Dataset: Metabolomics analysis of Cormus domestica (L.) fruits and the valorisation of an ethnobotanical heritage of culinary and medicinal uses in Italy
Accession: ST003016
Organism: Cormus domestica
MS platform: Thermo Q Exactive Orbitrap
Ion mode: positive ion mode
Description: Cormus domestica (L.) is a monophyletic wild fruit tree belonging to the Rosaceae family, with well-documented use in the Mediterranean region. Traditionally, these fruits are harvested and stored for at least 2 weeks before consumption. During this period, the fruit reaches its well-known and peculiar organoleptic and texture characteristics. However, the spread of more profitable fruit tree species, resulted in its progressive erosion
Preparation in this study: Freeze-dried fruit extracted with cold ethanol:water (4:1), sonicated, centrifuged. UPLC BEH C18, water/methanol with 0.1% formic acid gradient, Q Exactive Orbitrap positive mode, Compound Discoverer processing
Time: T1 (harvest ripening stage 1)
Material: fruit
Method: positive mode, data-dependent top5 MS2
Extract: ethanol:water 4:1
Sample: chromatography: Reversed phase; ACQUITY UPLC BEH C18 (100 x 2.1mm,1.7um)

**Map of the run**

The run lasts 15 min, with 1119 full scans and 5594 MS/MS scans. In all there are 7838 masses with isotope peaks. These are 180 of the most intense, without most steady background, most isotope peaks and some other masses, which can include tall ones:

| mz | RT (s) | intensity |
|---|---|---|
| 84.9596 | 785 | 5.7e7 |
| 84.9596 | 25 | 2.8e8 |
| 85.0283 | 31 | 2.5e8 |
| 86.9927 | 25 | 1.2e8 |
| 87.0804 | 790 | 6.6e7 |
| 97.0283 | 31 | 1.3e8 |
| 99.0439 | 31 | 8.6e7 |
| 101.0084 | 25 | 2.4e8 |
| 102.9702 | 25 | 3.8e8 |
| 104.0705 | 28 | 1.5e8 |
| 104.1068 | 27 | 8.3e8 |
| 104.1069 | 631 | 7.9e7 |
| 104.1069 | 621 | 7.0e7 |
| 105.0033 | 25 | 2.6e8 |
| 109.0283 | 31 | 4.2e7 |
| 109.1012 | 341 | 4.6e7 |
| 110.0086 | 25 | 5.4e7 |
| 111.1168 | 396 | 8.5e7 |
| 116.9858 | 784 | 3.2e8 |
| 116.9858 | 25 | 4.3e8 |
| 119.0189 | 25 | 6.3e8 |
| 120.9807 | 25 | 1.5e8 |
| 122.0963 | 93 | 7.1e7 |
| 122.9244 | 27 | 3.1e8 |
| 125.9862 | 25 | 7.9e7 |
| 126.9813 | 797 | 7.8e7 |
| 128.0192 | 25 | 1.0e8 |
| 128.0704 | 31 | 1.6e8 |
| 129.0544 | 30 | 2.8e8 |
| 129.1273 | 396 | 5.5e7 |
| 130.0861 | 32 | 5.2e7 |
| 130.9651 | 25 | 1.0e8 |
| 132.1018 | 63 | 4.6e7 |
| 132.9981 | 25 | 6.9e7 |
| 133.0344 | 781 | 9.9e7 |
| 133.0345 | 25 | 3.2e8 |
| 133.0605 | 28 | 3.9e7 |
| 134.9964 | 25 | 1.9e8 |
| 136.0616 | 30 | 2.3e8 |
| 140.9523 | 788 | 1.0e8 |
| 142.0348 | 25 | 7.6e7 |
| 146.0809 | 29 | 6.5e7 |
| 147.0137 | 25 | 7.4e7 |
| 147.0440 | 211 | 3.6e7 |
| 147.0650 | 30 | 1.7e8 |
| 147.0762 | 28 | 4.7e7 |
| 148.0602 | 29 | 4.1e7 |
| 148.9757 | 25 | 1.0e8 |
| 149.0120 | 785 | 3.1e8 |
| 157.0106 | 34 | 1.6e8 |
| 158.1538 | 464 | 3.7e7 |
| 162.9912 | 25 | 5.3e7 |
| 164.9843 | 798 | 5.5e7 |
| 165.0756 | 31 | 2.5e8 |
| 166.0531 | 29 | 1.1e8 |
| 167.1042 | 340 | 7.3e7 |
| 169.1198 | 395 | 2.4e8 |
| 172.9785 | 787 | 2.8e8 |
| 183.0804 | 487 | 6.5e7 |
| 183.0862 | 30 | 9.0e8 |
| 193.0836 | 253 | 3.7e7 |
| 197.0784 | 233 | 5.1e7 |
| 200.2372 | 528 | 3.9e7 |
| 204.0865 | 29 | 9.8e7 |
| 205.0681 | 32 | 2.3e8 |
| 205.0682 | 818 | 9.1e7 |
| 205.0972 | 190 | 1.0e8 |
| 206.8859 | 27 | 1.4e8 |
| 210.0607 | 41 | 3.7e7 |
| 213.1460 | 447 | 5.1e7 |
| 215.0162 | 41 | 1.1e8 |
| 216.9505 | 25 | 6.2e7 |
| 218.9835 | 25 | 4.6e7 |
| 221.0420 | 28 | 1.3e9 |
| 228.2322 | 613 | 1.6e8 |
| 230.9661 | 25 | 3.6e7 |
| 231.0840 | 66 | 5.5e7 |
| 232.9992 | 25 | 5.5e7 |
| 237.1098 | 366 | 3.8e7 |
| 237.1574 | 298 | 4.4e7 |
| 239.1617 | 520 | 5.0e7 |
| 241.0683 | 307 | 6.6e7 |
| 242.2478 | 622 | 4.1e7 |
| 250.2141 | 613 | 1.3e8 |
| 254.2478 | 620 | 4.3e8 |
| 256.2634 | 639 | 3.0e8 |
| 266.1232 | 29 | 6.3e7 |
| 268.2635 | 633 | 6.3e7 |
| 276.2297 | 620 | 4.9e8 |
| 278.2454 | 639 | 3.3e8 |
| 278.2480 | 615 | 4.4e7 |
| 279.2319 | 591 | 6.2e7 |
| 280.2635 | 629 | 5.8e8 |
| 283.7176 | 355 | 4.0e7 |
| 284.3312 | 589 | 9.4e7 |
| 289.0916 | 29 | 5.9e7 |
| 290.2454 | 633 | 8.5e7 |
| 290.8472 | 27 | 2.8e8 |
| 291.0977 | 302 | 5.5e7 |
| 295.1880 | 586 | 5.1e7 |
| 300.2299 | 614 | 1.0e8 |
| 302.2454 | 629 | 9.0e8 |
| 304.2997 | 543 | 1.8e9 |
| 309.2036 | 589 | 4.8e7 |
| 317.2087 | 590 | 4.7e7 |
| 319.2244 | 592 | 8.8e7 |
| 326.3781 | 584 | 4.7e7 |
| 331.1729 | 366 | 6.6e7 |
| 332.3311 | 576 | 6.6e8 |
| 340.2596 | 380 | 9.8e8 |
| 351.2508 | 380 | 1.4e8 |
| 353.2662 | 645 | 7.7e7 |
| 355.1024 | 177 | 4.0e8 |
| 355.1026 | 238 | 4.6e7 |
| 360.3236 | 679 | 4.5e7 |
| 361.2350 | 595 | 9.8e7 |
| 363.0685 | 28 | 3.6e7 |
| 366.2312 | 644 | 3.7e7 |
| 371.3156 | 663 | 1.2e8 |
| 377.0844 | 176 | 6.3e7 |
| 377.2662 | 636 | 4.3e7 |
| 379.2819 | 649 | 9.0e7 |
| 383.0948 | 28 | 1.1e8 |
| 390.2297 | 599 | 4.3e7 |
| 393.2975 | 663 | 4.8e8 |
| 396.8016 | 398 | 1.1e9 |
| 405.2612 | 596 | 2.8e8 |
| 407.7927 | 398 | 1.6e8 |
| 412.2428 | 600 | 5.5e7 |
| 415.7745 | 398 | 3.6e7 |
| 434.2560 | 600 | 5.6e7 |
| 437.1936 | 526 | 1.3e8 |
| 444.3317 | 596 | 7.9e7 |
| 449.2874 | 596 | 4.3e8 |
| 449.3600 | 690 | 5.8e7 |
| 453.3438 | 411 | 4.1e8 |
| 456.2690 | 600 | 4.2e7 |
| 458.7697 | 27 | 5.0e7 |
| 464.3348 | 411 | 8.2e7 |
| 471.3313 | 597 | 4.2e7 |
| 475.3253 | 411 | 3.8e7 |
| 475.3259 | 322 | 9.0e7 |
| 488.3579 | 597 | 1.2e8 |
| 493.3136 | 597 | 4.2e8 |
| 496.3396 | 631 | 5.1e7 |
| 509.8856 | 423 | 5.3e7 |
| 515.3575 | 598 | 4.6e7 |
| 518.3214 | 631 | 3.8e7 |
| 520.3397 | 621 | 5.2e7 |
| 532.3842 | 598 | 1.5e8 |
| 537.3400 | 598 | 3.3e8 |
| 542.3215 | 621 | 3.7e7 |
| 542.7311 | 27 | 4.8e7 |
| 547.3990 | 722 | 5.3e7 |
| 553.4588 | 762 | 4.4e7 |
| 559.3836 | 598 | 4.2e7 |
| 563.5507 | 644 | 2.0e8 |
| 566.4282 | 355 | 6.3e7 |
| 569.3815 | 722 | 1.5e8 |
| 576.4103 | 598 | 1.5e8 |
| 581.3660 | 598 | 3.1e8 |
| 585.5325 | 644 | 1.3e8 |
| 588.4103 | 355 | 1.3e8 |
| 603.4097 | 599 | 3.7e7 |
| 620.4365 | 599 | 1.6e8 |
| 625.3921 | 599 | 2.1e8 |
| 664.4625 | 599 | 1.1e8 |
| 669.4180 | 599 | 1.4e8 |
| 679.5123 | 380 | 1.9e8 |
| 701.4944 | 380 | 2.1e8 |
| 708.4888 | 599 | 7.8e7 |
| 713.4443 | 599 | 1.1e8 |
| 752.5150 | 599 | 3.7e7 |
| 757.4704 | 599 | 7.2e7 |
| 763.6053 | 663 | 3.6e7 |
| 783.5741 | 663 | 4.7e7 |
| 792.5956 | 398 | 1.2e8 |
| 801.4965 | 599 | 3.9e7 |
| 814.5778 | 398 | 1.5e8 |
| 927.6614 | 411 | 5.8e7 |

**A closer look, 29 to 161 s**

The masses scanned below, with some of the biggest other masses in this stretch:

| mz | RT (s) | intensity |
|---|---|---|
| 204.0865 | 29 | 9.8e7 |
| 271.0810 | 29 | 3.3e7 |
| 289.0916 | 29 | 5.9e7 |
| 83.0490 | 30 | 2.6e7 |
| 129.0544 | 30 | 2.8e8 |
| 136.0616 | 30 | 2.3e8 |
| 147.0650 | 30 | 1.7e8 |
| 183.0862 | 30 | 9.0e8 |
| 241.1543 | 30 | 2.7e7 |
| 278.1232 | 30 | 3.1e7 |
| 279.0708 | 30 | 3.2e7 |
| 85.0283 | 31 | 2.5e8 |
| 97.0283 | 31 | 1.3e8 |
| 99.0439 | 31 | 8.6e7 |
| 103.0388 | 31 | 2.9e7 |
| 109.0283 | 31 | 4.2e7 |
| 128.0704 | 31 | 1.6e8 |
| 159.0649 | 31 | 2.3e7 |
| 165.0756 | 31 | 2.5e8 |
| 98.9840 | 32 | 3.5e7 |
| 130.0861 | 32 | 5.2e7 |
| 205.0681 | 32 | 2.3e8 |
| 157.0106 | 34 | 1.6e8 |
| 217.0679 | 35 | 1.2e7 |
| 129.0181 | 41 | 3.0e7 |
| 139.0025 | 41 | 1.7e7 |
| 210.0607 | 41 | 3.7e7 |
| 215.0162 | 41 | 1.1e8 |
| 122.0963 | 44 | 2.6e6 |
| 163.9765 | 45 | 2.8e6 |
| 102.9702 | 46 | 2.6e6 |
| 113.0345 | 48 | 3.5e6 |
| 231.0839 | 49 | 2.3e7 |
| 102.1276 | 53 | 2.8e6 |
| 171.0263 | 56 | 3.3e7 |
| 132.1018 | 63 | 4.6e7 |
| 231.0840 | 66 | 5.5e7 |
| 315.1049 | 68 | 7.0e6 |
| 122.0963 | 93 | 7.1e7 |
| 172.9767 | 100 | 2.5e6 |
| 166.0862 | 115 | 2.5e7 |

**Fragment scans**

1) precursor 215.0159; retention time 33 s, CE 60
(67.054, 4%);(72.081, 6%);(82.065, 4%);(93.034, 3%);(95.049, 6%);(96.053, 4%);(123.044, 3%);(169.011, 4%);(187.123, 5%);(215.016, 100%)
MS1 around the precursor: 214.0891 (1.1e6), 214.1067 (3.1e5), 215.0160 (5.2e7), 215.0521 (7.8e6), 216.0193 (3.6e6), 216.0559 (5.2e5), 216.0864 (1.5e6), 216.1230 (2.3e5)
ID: Composition C6H8NaO7+; not identified further. Another ion of the same compound would help confirm this.

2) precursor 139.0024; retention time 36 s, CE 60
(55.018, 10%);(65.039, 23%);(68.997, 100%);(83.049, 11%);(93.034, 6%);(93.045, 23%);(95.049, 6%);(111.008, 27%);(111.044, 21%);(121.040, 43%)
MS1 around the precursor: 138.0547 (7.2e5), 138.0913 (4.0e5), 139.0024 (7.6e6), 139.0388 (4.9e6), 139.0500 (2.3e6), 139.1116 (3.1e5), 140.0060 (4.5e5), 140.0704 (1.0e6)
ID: Ion formula probably C6H3O4+. Confidence 0.87. The spectrum may be mixed.
Peak assignments: m/z 55.018 C3H3O+ (C3O3 lost) | m/z 68.997 C3HO2+ (C3H2O2 lost) | m/z 111.008 C5H3O3+ (CO lost)

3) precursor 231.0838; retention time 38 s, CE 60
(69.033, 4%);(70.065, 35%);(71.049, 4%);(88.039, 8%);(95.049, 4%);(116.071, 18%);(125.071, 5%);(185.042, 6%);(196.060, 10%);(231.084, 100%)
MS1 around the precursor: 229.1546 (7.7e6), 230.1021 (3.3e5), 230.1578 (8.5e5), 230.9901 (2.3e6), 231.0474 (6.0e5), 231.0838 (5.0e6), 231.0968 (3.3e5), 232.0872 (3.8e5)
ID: Neutral losses: C2H6O to 185.042. Fragments with one fitting formula: 125.071 C6H9N2O+, 95.049 C6H7O+, 88.039 C3H6NO2+, 71.049 C4H7O+, 70.065 C4H8N+, 69.033 C4H5O+. Possible markers: 70.065 (proline immonium). Tentative formulas, best first: C6H11N6O4+, score 0.16.

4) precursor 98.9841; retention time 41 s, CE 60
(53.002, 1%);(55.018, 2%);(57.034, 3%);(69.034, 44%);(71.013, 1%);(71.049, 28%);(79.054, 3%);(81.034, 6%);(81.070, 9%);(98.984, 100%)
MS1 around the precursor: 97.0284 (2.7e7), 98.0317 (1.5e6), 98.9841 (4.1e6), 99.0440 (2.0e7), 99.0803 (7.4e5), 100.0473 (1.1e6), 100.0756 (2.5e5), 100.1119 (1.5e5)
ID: Unknown. The spectrum may be mixed.

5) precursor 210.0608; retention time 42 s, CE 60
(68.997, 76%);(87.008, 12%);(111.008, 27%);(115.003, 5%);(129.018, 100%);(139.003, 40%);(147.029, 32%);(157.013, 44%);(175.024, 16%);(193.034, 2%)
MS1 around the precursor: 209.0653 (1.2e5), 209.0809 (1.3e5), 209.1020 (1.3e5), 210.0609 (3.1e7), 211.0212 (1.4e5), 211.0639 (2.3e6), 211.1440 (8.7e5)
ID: Neutral formula C6H8O7 ([M+NH4]+); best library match Citric acid, SMILES O=C(O)CC(O)(CC(=O)O)C(=O)O. Class: Carboxylic acids and derivatives.
Peak assignments: m/z 68.997 C3HO2+ | m/z 87.008 C3H3O3+ | m/z 111.008 C5H3O3+ | m/z 115.003 C4H3O4+ | m/z 129.018 C5H5O4+ | m/z 147.029 C5H7O5+ (CH5NO2 lost) | m/z 157.013 C6H5O5+ (2 H2O + NH3 lost) | m/z 175.024 C6H7O6+ (H2O + NH3 lost) | m/z 193.034 C6H9O7+ (NH3 lost)

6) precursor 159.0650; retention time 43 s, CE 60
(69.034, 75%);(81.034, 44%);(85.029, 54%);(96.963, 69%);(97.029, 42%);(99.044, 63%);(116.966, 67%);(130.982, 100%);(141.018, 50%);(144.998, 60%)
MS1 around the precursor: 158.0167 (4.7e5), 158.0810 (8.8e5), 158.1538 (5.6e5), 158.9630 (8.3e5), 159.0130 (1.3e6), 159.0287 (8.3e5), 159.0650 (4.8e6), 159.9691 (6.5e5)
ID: Ion formula probably C7H11O4+. Confidence 0.58.
Peak assignments: m/z 69.034 C4H5O+ (C3H6O3 lost) | m/z 81.034 C5H5O+ (C2H6O3 lost) | m/z 85.029 C4H5O2+ (C3H6O2 lost) | m/z 97.029 C5H5O2+ (C2H6O2 lost) | m/z 99.044 C5H7O2+ (C2H4O2 lost)

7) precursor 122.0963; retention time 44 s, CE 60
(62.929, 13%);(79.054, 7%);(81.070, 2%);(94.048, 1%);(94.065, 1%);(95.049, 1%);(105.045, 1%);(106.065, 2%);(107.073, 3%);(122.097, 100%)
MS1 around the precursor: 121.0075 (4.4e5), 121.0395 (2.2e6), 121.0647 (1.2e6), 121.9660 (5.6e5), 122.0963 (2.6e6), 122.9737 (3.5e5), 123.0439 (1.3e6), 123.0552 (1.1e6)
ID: Likely formula C8H11N ([M+H]+, ion C8H12N+). Confidence 0.80. Likely class: Pyridines and derivatives.
Peak assignments: m/z 79.054 C6H7+ (C2H5N lost) | m/z 81.070 C6H9+ (C2H3N lost) | m/z 94.065 C6H8N+ (C2H4 lost) | m/z 106.065 C7H8N+ (CH4 lost) | m/z 107.073 C7H9N+• | m/z 122.097 C8H12N+ precursor
Candidates for C8H11N [M+H]+, with the chance of each: 2,4,6-Trimethylpyridine, Cc1cc(C)nc(C)c1, p=43% | 2,3,6-trimethylpyridine, Cc1ccc(C)c(C)n1, p=4% | something else, p=53%

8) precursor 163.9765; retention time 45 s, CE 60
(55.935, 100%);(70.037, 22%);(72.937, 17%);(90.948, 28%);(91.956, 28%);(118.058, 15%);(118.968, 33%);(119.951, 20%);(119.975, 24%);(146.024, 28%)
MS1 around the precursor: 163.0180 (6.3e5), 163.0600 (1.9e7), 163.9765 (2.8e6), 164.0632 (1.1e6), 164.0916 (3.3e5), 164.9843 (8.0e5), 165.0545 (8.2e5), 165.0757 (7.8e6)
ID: Likely inorganic or metal-containing ion. Confidence 0.80.

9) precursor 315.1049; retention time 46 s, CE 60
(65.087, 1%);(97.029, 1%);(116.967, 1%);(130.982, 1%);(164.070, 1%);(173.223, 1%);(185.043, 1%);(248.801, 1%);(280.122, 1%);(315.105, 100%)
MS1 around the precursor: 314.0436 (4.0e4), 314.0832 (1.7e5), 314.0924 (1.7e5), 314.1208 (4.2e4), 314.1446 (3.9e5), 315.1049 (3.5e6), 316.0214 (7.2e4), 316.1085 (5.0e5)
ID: Ion formula probably C12H20NaO8+. A better scan would help confirm this.

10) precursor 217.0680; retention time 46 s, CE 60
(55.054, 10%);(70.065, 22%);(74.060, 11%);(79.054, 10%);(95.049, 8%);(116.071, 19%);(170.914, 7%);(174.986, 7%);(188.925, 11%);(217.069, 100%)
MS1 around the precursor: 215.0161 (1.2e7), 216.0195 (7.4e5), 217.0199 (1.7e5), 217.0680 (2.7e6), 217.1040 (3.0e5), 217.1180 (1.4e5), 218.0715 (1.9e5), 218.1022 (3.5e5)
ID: Fragments with one fitting formula: 79.054 C6H7+, 74.060 C3H8NO+, 70.065 C4H8N+, 55.054 C4H7+. Possible markers: 70.065 (proline immonium).

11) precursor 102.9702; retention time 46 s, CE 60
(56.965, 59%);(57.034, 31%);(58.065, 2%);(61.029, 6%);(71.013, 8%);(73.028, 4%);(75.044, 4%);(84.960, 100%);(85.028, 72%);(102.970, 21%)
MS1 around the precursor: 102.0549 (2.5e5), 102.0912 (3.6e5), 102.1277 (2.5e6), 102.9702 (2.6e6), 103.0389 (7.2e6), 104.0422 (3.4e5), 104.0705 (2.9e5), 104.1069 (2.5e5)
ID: Likely inorganic or metal-containing ion. Confidence 0.80. The spectrum may be mixed.

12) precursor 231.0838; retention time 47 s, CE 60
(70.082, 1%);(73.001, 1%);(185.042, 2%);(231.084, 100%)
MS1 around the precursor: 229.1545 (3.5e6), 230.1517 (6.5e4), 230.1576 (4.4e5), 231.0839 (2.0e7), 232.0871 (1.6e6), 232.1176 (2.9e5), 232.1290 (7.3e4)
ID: Ion formula probably C8H16NaO6+.

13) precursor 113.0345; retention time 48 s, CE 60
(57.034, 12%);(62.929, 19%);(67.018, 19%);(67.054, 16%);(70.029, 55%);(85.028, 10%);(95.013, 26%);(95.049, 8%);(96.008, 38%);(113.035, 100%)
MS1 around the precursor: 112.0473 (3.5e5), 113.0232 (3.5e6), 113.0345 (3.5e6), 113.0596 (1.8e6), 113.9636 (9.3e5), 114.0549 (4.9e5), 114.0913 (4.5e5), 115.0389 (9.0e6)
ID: Likely Uracil, O=c1cc[nH]c(=O)[nH]1 (C4H4N2O2, [M+H]+). Confidence 0.78. Likely class: Diazines. The spectrum may be mixed.
Peak assignments: m/z 57.034 C3H5O+ (CN2O lost) | m/z 70.029 C3H4NO+ (HNCO lost) | m/z 96.008 C4H2NO2+ (NH3 lost) | m/z 113.035 C4H5N2O2+ precursor
Candidates for C4H4N2O2 [M+H]+, with the chance of each: Uracil, O=c1cc[nH]c(=O)[nH]1, p=78% | something else, p=22%

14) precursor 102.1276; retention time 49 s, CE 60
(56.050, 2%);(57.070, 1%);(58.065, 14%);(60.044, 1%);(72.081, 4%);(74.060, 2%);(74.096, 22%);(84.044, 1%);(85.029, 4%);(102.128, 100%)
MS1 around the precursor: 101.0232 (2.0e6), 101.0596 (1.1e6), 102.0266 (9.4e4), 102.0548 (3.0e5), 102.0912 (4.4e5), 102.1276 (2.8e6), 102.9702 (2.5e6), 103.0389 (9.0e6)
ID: Likely formula C6H15N ([M+H]+, ion C6H16N+). Confidence 0.89. Likely class: Organonitrogen compounds.
Peak assignments: m/z 57.070 C4H9+ (C2H7N lost) | m/z 58.065 C3H8N+ (C3H8 lost) | m/z 72.081 C4H10N+ (C2H6 lost) | m/z 74.096 C4H12N+ (C2H4 lost) | m/z 102.128 C6H16N+ precursor
Candidates for C6H15N [M+H]+, with the chance of each: Triethylamine, CCN(CC)CC, p=56% | something else, p=44%

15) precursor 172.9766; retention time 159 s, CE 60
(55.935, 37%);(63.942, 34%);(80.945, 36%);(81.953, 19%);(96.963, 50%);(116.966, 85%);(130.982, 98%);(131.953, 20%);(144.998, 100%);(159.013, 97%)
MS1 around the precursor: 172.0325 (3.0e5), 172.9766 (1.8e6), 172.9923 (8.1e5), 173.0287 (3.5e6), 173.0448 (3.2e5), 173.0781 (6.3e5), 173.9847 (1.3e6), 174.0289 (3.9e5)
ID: Likely inorganic or metal-containing ion. Confidence 0.80. The spectrum may be mixed.

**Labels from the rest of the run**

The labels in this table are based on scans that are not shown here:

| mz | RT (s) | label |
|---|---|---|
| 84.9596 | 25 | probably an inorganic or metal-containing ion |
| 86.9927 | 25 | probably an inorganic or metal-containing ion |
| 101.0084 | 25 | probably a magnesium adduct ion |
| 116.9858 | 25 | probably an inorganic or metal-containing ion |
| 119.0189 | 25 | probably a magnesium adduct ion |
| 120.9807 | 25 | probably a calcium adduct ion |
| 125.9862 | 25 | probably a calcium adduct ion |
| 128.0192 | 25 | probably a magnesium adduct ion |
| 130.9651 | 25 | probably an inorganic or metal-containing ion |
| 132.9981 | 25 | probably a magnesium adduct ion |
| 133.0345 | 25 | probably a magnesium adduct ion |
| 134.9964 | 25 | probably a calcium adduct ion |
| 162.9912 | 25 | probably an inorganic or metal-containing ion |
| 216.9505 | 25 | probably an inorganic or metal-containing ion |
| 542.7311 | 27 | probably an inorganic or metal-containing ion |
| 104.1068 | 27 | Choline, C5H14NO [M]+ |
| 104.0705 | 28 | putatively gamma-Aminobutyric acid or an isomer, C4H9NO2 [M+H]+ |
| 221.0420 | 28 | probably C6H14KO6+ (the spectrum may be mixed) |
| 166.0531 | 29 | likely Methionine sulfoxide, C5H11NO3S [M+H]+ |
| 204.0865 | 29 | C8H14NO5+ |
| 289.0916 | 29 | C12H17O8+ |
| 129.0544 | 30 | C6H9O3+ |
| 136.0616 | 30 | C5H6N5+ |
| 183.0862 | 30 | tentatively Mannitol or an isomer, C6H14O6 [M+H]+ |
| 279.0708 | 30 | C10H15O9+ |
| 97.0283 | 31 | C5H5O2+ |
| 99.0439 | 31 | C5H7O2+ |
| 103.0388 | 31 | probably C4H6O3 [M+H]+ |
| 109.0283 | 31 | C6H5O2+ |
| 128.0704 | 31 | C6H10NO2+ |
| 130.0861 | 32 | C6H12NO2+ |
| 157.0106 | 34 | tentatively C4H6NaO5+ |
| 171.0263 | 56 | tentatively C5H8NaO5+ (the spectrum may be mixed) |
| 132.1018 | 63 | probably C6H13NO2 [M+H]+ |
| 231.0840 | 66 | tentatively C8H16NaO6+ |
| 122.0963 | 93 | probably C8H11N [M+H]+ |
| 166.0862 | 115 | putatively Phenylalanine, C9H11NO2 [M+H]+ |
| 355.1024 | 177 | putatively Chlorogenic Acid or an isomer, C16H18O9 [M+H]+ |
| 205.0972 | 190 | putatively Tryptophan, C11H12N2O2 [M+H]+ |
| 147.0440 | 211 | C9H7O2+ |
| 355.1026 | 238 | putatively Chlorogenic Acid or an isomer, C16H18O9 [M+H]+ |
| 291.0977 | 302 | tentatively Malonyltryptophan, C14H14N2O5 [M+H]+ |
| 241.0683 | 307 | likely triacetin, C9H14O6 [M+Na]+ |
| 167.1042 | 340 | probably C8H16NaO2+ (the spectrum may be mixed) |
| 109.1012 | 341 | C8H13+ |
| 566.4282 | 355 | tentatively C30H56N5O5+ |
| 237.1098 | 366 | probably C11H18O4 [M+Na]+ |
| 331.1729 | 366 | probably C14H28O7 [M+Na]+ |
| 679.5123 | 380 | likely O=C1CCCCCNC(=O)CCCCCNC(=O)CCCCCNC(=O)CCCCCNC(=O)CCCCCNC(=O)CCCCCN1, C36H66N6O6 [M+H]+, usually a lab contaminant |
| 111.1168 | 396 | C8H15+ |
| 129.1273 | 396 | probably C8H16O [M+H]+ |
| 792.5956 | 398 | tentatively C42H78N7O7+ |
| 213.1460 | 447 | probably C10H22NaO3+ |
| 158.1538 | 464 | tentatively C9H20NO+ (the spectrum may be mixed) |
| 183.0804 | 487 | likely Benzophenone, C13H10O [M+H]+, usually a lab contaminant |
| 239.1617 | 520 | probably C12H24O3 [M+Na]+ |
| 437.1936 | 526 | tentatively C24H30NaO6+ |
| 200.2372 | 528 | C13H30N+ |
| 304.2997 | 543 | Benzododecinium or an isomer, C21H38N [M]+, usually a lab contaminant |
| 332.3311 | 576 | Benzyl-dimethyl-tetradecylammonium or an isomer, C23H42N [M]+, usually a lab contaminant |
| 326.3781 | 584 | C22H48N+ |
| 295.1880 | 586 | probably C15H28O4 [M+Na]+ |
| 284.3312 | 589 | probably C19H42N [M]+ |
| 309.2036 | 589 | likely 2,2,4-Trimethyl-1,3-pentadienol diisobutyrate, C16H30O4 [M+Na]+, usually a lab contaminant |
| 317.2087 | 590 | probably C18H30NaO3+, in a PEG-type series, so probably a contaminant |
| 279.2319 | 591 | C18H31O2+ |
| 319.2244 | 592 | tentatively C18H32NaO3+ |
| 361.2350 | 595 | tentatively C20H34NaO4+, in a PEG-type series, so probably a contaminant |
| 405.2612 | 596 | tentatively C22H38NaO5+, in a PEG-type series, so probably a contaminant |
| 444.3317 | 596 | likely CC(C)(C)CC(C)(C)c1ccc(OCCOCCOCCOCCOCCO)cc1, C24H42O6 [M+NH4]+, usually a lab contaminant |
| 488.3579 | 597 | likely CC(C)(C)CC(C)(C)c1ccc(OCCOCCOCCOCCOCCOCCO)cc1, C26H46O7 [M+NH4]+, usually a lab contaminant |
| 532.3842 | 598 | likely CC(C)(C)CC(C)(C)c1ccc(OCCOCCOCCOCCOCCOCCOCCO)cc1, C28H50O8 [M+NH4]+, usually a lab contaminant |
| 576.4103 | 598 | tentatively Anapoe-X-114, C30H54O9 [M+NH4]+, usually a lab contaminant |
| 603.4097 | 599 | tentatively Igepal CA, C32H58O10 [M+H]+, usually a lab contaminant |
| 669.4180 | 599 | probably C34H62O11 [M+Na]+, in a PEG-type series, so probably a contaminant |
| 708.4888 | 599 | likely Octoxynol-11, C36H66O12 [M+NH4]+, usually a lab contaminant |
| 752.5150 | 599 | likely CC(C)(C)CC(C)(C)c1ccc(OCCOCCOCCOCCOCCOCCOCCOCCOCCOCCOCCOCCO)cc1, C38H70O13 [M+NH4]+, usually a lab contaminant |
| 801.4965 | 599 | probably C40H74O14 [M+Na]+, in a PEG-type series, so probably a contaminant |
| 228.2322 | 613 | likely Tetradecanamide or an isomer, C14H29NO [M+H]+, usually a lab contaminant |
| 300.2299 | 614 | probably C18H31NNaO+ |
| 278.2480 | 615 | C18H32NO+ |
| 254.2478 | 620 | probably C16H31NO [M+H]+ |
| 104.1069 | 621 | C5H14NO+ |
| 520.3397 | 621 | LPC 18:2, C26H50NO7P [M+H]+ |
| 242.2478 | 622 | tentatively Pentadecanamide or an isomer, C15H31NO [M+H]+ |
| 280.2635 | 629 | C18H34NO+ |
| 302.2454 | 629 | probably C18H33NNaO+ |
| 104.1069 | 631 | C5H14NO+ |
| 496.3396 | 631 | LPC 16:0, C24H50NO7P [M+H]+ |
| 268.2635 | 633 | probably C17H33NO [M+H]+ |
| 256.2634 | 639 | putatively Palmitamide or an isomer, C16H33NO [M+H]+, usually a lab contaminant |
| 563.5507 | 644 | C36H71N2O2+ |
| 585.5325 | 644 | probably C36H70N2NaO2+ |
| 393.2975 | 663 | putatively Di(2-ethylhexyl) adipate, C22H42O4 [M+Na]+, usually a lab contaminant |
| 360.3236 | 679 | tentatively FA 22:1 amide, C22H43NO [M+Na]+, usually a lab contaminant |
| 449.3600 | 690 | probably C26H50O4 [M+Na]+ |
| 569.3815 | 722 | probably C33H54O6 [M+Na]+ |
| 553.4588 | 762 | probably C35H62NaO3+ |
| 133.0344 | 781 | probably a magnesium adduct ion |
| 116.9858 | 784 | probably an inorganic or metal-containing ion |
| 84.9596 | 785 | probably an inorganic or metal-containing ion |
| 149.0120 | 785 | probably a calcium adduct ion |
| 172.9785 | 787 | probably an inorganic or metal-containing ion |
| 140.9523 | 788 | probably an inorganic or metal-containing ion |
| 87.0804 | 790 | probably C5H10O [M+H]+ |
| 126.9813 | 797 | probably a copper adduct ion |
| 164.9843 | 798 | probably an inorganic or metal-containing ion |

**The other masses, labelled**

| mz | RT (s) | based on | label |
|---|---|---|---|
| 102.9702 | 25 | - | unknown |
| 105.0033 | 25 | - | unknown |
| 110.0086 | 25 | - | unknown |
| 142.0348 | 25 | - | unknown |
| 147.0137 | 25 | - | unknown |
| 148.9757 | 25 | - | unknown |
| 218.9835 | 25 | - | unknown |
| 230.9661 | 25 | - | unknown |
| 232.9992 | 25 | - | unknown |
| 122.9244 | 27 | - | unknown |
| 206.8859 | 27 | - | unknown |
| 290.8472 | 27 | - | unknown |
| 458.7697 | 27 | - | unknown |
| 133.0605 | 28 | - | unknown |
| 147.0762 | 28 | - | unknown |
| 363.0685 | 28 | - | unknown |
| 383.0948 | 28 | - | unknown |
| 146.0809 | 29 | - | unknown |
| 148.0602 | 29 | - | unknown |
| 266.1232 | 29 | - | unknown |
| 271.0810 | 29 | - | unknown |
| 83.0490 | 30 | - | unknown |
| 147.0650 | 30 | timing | probably [M+H-2H2O]+ of the molecule that gives 183.0862 (tentatively Mannitol or an isomer) |
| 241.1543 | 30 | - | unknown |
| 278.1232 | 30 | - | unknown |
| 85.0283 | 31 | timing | probably [M+H-H2O]+ of the molecule that gives 103.0388 (C4H6O3) |
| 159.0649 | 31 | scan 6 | tentatively C7H11O4+ |
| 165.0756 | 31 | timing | probably [M+H-H2O]+ of the molecule that gives 183.0862 (tentatively Mannitol or an isomer) |
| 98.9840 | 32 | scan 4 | unknown |
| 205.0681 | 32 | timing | probably [M+Na]+ of the molecule that gives 183.0862 (tentatively Mannitol or an isomer) |
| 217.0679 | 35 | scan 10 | unknown |
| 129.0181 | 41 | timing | probably an in-source fragment of the molecule that gives 210.0607 (putatively Citric acid) |
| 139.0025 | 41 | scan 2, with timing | C6H3O4+, probably an in-source fragment of the molecule that gives 210.0607 (putatively Citric acid) |
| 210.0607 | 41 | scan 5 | putatively Citric acid, C6H8O7 [M+NH4]+ |
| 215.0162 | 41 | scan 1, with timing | probably [M+Na]+ of the molecule that gives 210.0607 (putatively Citric acid) |
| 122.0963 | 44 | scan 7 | probably C8H11N [M+H]+ |
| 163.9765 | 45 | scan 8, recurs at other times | probably an inorganic or metal-containing ion (perhaps background, or a peak's tail) |
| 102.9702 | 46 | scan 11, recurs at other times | probably an inorganic or metal-containing ion (perhaps background, or a peak's tail) |
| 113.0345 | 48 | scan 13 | likely Uracil, C4H4N2O2 [M+H]+ (the spectrum may be mixed) |
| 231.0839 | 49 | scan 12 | tentatively C8H16NaO6+ |
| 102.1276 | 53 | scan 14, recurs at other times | probably C6H15N [M+H]+ (perhaps background, or a peak's tail) |
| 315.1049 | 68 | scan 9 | tentatively C12H20NaO8+ |
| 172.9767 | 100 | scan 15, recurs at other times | probably an inorganic or metal-containing ion (perhaps background, or a peak's tail) |
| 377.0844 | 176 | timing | probably [M+Na]+ of the molecule that gives 355.1024 (putatively Chlorogenic Acid or an isomer) |
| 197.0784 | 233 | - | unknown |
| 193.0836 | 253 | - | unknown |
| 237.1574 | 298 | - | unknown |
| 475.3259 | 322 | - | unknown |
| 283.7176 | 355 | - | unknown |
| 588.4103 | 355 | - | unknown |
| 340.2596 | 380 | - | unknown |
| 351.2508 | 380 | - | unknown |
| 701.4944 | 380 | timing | probably [M+Na]+ of the molecule that gives 679.5123 (C36H66N6O6), usually a lab contaminant |
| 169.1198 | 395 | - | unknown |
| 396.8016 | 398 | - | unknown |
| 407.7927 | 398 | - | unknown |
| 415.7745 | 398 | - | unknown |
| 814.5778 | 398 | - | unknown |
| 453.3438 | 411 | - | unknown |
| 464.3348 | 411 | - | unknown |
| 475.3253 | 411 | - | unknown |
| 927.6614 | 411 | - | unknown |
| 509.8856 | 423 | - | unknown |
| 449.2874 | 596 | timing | probably [M+Na]+ of the molecule that gives 444.3317 (likely CC(C)(C)CC(C)(C)c1ccc(OCCOCCOCCOCCOCCO)cc1), usually a lab contaminant |
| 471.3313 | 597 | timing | probably [M+H]+ of the molecule that gives 488.3579 (C26H46O7), usually a lab contaminant |
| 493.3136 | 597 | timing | probably [M+Na]+ of the molecule that gives 488.3579 (C26H46O7), usually a lab contaminant |
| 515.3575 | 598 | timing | probably [M+H]+ of the molecule that gives 532.3842 (C28H50O8), usually a lab contaminant |
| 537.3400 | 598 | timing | probably [M+Na]+ of the molecule that gives 532.3842 (C28H50O8), usually a lab contaminant |
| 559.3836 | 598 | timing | probably [M+H]+ of the molecule that gives 576.4103 (tentatively Anapoe-X-114), usually a lab contaminant |
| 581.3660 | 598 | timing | probably [M+Na]+ of the molecule that gives 576.4103 (tentatively Anapoe-X-114), usually a lab contaminant |
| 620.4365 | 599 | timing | probably [M+NH4]+ of the molecule that gives 603.4097 (tentatively Igepal CA), usually a lab contaminant |
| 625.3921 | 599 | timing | probably [M+Na]+ of the molecule that gives 603.4097 (tentatively Igepal CA), usually a lab contaminant |
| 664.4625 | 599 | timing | probably [M+NH4]+ of the molecule that gives 669.4180 (C34H62O11), in a PEG-type series, so probably a contaminant |
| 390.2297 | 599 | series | likely an ethoxylated polymer, in a series 44.026 Da apart in neutral mass |
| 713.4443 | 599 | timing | probably [M+Na]+ of the molecule that gives 708.4888 (likely Octoxynol-11), usually a lab contaminant |
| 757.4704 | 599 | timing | probably [M+Na]+ of the molecule that gives 752.5150 (C38H70O13), usually a lab contaminant |
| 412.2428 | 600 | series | likely an ethoxylated polymer, in a series 44.026 Da apart in neutral mass |
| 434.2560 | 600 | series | likely an ethoxylated polymer, in a series 44.026 Da apart in neutral mass |
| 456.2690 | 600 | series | likely an ethoxylated polymer, in a series 44.026 Da apart in neutral mass |
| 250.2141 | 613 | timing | probably [M+Na]+ of the molecule that gives 228.2322 (likely Tetradecanamide or an isomer), usually a lab contaminant |
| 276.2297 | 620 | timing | probably [M+Na]+ of the molecule that gives 254.2478 (C16H31NO) |
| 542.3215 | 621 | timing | probably [M+Na]+ of the molecule that gives 520.3397 (LPC 18:2) |
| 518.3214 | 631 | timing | probably [M+Na]+ of the molecule that gives 496.3396 (LPC 16:0) |
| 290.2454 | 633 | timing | probably [M+Na]+ of the molecule that gives 268.2635 (C17H33NO) |
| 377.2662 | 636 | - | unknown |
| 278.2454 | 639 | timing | probably [M+Na]+ of the molecule that gives 256.2634 (putatively Palmitamide or an isomer), usually a lab contaminant |
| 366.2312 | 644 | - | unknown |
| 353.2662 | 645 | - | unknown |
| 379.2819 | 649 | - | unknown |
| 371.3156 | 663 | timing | probably [M+H]+ of the molecule that gives 393.2975 (putatively Di(2-ethylhexyl) adipate), usually a lab contaminant |
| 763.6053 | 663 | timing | probably [2M+Na]+ of the molecule that gives 393.2975 (putatively Di(2-ethylhexyl) adipate), usually a lab contaminant |
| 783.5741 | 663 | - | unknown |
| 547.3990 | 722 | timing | probably [M+H]+ of the molecule that gives 569.3815 (C33H54O6) |
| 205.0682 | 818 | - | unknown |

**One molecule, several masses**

- At 30 s, 4 masses probably come from one molecule, tentatively Mannitol or an isomer (C6H14O6): 183.0862 [M+H]+, 205.0681 [M+Na]+, 165.0756 [M+H-H2O]+ and 147.0650 [M+H-2H2O]+.
- At 31 s, 2 masses probably come from one molecule, C4H6O3: 103.0388 [M+H]+ and 85.0283 [M+H-H2O]+.
- At 41 s, 4 masses probably come from one molecule, putatively Citric acid (C6H8O7): 210.0607 [M+NH4]+, 215.0162 [M+Na]+, 129.0181 fragment and 139.0025 fragment.
- At 177 s, 2 masses probably come from one molecule, putatively Chlorogenic Acid or an isomer (C16H18O9): 355.1024 [M+H]+ and 377.0844 [M+Na]+.
- At 380 s, 2 masses probably come from one molecule, likely O=C1CCCCCNC(=O)CCCCCNC(=O)CCCCCNC(=O)CCCCCNC(=O)CCCCCNC(=O)CCCCCN1 (C36H66N6O6), usually a lab contaminant: 679.5123 [M+H]+ and 701.4944 [M+Na]+.
- At 596 s, 2 masses probably come from one molecule, likely CC(C)(C)CC(C)(C)c1ccc(OCCOCCOCCOCCOCCO)cc1 (C24H42O6), usually a lab contaminant: 444.3317 [M+NH4]+ and 449.2874 [M+Na]+.
- At 597 s, 3 masses probably come from one molecule, likely CC(C)(C)CC(C)(C)c1ccc(OCCOCCOCCOCCOCCOCCO)cc1 (C26H46O7), usually a lab contaminant: 488.3579 [M+NH4]+, 471.3313 [M+H]+ and 493.3136 [M+Na]+.
- At 598 s, 3 masses probably come from one molecule, likely CC(C)(C)CC(C)(C)c1ccc(OCCOCCOCCOCCOCCOCCOCCO)cc1 (C28H50O8), usually a lab contaminant: 532.3842 [M+NH4]+, 515.3575 [M+H]+ and 537.3400 [M+Na]+.
- At 598 s, 3 masses probably come from one molecule, tentatively Anapoe-X-114 (C30H54O9), usually a lab contaminant: 576.4103 [M+NH4]+, 559.3836 [M+H]+ and 581.3660 [M+Na]+.
- At 599 s, 2 masses probably come from one molecule, likely Octoxynol-11 (C36H66O12), usually a lab contaminant: 708.4888 [M+NH4]+ and 713.4443 [M+Na]+.
- At 599 s, 3 masses probably come from one molecule, tentatively Igepal CA (C32H58O10), usually a lab contaminant: 603.4097 [M+H]+, 625.3921 [M+Na]+ and 620.4365 [M+NH4]+.
- At 599 s, 2 masses probably come from one molecule, C34H62O11, in a PEG-type series, so probably a contaminant: 669.4180 [M+Na]+ and 664.4625 [M+NH4]+.
- At 599 s, 2 masses probably come from one molecule, likely CC(C)(C)CC(C)(C)c1ccc(OCCOCCOCCOCCOCCOCCOCCOCCOCCOCCOCCOCCO)cc1 (C38H70O13), usually a lab contaminant: 752.5150 [M+NH4]+ and 757.4704 [M+Na]+.
- At 613 s, 2 masses probably come from one molecule, likely Tetradecanamide or an isomer (C14H29NO), usually a lab contaminant: 228.2322 [M+H]+ and 250.2141 [M+Na]+.
- At 620 s, 2 masses probably come from one molecule, C16H31NO: 254.2478 [M+H]+ and 276.2297 [M+Na]+.
- At 621 s, 2 masses probably come from one molecule, LPC 18:2 (C26H50NO7P): 520.3397 [M+H]+ and 542.3215 [M+Na]+.
- At 631 s, 2 masses probably come from one molecule, LPC 16:0 (C24H50NO7P): 496.3396 [M+H]+ and 518.3214 [M+Na]+.
- At 633 s, 2 masses probably come from one molecule, C17H33NO: 268.2635 [M+H]+ and 290.2454 [M+Na]+.
- At 639 s, 2 masses probably come from one molecule, putatively Palmitamide or an isomer (C16H33NO), usually a lab contaminant: 256.2634 [M+H]+ and 278.2454 [M+Na]+.
- At 663 s, 3 masses probably come from one molecule, putatively Di(2-ethylhexyl) adipate (C22H42O4), usually a lab contaminant: 393.2975 [M+Na]+, 371.3156 [M+H]+ and 763.6053 [2M+Na]+.
- At 722 s, 2 masses probably come from one molecule, C33H54O6: 569.3815 [M+Na]+ and 547.3990 [M+H]+.